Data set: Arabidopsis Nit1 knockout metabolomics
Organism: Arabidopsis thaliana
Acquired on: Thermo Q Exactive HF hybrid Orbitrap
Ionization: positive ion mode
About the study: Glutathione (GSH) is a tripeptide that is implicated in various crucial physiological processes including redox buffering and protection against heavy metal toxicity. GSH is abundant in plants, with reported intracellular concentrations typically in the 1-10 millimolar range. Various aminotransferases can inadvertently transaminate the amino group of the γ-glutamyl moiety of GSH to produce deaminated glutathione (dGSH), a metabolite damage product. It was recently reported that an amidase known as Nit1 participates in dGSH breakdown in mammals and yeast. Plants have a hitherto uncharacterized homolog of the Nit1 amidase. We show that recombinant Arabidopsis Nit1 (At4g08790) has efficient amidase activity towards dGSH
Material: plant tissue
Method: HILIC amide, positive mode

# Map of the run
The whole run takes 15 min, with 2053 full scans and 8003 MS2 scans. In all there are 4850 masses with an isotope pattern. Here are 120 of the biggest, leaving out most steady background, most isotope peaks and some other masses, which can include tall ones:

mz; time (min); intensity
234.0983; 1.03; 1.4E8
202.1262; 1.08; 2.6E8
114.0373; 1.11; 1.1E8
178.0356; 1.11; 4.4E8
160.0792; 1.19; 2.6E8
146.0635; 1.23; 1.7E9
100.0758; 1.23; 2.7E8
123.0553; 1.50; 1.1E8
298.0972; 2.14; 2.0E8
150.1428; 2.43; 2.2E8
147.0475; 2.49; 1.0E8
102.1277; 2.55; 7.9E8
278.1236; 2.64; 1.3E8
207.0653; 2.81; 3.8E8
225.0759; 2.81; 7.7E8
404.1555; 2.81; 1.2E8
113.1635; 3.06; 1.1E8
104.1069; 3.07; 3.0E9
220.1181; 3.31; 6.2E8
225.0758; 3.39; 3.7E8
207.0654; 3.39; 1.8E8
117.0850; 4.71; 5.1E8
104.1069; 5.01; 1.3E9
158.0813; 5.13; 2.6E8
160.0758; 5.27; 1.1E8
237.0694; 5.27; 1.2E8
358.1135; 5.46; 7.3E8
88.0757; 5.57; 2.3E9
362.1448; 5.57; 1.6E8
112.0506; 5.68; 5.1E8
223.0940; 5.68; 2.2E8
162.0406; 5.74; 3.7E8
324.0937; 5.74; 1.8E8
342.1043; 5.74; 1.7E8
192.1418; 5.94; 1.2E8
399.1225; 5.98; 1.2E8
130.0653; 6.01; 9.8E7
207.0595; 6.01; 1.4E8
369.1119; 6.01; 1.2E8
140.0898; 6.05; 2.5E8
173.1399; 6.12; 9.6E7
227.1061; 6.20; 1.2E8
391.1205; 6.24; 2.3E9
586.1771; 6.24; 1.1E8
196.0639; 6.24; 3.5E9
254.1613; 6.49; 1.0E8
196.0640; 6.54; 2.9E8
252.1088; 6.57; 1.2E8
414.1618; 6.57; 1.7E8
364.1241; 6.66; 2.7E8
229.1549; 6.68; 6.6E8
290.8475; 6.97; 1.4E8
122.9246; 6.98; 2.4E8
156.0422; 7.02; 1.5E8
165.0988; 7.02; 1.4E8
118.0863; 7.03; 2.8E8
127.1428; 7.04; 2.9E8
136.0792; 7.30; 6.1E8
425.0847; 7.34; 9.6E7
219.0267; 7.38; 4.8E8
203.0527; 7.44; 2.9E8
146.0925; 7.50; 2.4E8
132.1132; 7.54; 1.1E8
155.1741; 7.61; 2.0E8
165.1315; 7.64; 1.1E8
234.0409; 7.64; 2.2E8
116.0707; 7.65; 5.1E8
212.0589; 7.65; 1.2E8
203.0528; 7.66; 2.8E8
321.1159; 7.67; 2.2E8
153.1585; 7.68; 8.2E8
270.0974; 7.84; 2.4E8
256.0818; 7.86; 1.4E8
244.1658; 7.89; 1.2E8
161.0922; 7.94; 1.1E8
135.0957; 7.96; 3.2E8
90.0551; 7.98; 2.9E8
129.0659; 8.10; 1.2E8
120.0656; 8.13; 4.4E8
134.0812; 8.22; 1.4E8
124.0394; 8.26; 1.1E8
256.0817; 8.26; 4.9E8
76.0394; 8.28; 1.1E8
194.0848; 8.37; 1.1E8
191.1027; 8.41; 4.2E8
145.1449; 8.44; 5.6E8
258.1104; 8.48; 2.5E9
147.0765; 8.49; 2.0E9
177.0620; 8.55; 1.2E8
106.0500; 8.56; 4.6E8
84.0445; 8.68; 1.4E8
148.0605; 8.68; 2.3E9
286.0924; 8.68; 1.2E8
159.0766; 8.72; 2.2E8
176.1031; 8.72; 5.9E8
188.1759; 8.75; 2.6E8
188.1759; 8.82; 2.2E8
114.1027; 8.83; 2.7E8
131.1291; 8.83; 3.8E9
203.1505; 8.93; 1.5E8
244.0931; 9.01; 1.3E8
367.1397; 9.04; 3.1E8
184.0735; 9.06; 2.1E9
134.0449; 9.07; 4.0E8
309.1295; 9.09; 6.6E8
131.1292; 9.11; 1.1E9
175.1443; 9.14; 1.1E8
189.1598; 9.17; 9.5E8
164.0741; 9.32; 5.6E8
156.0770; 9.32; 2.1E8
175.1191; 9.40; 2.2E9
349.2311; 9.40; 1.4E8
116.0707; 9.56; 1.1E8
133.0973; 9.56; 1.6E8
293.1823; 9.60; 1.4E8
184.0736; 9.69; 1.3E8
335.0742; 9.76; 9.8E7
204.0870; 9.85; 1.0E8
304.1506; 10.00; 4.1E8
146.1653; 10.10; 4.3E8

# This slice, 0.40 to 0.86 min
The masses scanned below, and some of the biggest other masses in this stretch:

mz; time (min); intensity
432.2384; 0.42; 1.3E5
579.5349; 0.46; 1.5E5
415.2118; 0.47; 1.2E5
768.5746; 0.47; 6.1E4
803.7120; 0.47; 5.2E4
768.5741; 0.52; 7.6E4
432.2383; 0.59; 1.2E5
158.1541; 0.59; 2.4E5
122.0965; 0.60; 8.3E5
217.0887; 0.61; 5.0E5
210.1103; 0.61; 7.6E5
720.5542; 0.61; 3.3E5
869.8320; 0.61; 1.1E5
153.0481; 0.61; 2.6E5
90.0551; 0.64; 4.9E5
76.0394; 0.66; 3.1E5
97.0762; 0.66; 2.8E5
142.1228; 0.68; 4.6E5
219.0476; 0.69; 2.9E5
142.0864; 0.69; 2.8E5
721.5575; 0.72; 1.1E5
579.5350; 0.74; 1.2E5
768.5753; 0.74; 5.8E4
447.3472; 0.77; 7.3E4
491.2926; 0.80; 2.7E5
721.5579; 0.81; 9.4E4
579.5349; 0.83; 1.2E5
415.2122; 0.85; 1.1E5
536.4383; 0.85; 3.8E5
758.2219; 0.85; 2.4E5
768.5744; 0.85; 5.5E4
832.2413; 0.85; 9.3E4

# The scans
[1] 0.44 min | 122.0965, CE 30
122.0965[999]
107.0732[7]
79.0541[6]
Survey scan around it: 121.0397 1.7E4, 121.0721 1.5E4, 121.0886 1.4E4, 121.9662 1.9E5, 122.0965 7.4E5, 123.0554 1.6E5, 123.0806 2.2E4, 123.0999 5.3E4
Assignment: C8H12N+; most likely C8H11N as [M+H]+. No structure assigned. This scan alone may not settle the call.
Peak formulas, by exact mass: m/z 122.0965 C8H12N+ precursor; m/z 107.0732 C7H9N+•; m/z 79.0541 C6H7+ loss of C2H5N

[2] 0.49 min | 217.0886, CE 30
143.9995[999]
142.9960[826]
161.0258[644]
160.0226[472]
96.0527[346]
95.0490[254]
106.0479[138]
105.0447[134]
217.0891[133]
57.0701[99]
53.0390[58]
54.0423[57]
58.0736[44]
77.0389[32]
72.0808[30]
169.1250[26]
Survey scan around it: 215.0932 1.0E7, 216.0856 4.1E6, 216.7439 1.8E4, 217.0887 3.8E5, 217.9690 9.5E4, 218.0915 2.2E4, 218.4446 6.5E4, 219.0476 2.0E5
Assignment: Reads as magnesium adduct ion (MgC4H16N3O4Na+).

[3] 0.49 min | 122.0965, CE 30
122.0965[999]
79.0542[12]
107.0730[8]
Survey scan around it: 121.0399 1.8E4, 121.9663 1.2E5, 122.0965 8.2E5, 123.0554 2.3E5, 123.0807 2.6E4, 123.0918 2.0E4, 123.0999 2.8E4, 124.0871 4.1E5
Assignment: C8H12N+; most likely C8H11N as [M+H]+. No structure assigned. This scan alone may not settle the call.
Candidates for C8H11N [M+H]+, with the chance of each: 2,4,6-Trimethylpyridine, Cc1cc(C)nc(C)c1 (34%); 2,6-Xylidine, Cc1cccc(C)c1N (4%); something else (62%)
Peak formulas, by exact mass: m/z 122.0965 C8H12N+ precursor; m/z 107.0730 C7H9N+•; m/z 79.0542 C6H7+ loss of C2H5N

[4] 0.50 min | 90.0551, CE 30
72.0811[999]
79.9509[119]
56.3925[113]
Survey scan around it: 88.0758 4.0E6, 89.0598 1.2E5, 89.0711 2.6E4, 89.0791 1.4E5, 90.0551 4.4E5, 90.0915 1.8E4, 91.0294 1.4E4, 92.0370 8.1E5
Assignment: Best ion formula, uncertain: C3H8NO2+. This scan alone may not settle the call. Some main peaks are unassigned, so the spectrum may be mixed.

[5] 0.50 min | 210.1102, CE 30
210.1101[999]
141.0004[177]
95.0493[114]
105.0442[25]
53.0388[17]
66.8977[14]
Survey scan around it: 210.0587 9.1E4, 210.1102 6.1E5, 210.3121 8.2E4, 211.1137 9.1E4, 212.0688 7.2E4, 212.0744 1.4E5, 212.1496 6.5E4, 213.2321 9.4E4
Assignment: Ion formula C9H17NNaO3+; adduct and structure open. This ion alone may not settle the call.

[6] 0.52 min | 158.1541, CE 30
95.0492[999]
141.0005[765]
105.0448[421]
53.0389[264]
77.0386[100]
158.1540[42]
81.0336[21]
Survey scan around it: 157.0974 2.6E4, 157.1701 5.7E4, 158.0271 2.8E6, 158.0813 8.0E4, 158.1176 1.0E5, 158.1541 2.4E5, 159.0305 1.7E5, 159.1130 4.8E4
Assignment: Formula: undetermined. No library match. The spectrum may be mixed.

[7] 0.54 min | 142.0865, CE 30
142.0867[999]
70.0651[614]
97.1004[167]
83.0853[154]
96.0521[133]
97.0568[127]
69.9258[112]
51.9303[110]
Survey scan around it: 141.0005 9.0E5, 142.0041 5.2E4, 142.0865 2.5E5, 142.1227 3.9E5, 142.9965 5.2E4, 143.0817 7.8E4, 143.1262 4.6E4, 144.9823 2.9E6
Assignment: Ion formula C7H12NO2+; adduct and structure open.
Peak formulas, by exact mass: m/z 142.0867 C7H12NO2+ precursor; m/z 83.0853 C6H11+ loss of CHNO2; m/z 70.0651 C4H8N+ loss of C3H4O2

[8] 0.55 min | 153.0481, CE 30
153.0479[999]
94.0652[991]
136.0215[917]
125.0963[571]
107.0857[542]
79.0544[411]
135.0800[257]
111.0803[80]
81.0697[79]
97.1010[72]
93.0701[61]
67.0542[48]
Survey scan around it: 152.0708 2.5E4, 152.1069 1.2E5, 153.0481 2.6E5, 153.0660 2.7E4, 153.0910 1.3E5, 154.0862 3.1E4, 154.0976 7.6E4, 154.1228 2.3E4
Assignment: Tentatively 1-Phenyl-2-thiourea, NC(=S)Nc1ccccc1 (C7H8N2S, [M+H]+). Class: Benzene and substituted derivatives.
Candidates for C7H8N2S [M+H]+, with the chance of each: 1-Phenyl-2-thiourea, NC(=S)Nc1ccccc1 (69%); something else (31%)
Peak formulas, by exact mass: m/z 153.0479 C7H9N2S+ precursor; m/z 136.0215 C7H6NS+ loss of NH3; m/z 94.0652 C6H8N+ loss of CHNS; m/z 93.0701 C7H9+ loss of N2S; m/z 81.0697 C6H9+ loss of CN2S; m/z 79.0544 C6H7+ loss of CH2N2S; m/z 67.0542 C5H7+ loss of C2H2N2S

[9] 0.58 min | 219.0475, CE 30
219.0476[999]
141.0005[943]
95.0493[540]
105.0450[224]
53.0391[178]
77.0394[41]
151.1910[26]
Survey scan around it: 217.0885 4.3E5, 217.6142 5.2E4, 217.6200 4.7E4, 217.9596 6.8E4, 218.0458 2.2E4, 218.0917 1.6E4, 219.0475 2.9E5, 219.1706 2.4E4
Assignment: Likely Diphenylsulfone, O=S(=O)(c1ccccc1)c1ccccc1 (C12H10O2S, [M+H]+). Class: Benzene and substituted derivatives.
Candidates for C12H10O2S [M+H]+, with the chance of each: Diphenylsulfone, O=S(=O)(c1ccccc1)c1ccccc1 (90%); something else (10%)
Peak formulas, by exact mass: m/z 219.0476 C12H11O2S+ precursor; m/z 141.0005 C6H5O2S+ (*S(=O)(=O)c1ccccc1); m/z 95.0493 C6H7O+; m/z 77.0394 C6H5+ phenyl; m/z 53.0391 C4H5+

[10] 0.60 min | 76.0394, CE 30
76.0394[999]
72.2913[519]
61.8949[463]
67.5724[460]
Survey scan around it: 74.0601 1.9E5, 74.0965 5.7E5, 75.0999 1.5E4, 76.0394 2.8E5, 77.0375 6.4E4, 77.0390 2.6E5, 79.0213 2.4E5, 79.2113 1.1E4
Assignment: Best ion formula, uncertain: C2H6NO2+. This scan alone may not settle the call. Some main peaks are unassigned, so the spectrum may be mixed.

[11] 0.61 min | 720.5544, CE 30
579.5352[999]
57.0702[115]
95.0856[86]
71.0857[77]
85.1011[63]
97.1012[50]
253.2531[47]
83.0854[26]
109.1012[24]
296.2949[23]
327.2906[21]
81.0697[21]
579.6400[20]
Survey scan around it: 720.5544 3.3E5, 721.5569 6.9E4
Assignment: phosphatidylethanolamine; PE 34:0; C39H78NO8P; [M+H]+.
Peak formulas, by exact mass: m/z 579.5352 C37H71O4+; m/z 253.2531 C17H33O+; m/z 97.1012 C7H13+; m/z 95.0856 C7H11+; m/z 85.1011 C6H13+; m/z 71.0857 C5H11+; m/z 57.0702 C4H9+

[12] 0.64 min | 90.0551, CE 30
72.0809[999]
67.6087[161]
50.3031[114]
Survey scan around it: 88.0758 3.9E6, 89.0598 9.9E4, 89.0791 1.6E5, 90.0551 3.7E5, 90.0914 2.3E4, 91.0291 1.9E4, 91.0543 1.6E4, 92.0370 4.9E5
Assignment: Ion formula C3H8NO2+; adduct and structure open. This scan alone may not settle the call. Some main peaks are unassigned, so the spectrum may be mixed.

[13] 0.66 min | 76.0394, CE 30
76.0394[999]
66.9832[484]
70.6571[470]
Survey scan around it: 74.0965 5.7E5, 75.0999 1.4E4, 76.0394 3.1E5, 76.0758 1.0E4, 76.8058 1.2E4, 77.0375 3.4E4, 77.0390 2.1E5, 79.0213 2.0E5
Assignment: Best ion formula, uncertain: C2H6NO2+. This scan alone may not settle the call.

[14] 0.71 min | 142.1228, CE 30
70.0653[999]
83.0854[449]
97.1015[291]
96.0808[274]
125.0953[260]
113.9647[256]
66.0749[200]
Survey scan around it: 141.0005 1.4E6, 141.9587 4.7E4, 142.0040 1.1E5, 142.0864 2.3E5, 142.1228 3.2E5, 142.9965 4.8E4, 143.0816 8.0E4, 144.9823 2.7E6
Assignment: Ion formula C8H16NO+; adduct and structure open.
Candidates for C8H17NO2 [M+H-H2O]+, with the chance of each: Pregabalin, CC(C)CC(CN)CC(=O)O (18%); 3-aminooctanoic acid, CCCCCC(N)CC(=O)O (3%); something else (79%)
Peak formulas, by exact mass: m/z 125.0953 C8H13O+ loss of NH3; m/z 97.1015 C7H13+ loss of CH3NO; m/z 96.0808 C6H10N+ loss of C2H6O; m/z 83.0854 C6H11+ loss of C2H5NO; m/z 70.0653 C4H8N+ loss of C4H8O

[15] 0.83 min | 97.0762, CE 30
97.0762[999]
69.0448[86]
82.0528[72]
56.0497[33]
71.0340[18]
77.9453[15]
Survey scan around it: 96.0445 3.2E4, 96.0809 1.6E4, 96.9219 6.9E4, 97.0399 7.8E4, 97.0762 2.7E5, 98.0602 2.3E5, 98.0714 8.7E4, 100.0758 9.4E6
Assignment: Ion formula C5H9N2+; adduct and structure open.
Peak formulas, by exact mass: m/z 97.0762 C5H9N2+ precursor; m/z 69.0448 C3H5N2+ loss of C2H4; m/z 56.0497 C3H6N+ loss of C2H3N

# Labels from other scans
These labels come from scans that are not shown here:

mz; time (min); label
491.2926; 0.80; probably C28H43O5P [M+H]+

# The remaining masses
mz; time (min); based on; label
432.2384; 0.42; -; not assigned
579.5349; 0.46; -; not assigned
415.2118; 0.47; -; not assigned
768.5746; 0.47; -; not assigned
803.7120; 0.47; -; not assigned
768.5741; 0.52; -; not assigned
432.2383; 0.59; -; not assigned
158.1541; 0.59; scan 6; not assigned
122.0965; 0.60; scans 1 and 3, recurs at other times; probably C8H11N [M+H]+ (perhaps background, or a peak's tail)
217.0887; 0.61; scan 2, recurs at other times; probably a magnesium adduct ion (perhaps background, or a peak's tail)
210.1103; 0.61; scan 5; probably C9H17NNaO3+
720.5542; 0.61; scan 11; PE 34:0, C39H78NO8P [M+H]+
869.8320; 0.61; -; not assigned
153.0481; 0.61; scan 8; tentatively 1-Phenyl-2-thiourea, C7H8N2S [M+H]+
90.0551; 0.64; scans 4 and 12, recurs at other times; tentatively C3H8NO2+ (the spectrum may be mixed) (perhaps background, or a peak's tail)
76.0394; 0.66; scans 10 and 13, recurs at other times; tentatively C2H6NO2+ (the spectrum may be mixed) (perhaps background, or a peak's tail)
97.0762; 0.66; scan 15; C5H9N2+
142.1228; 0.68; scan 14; C8H16NO+
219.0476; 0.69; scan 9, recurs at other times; likely Diphenylsulfone, C12H10O2S [M+H]+, usually a lab contaminant (perhaps background, or a peak's tail)
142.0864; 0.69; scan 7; C7H12NO2+
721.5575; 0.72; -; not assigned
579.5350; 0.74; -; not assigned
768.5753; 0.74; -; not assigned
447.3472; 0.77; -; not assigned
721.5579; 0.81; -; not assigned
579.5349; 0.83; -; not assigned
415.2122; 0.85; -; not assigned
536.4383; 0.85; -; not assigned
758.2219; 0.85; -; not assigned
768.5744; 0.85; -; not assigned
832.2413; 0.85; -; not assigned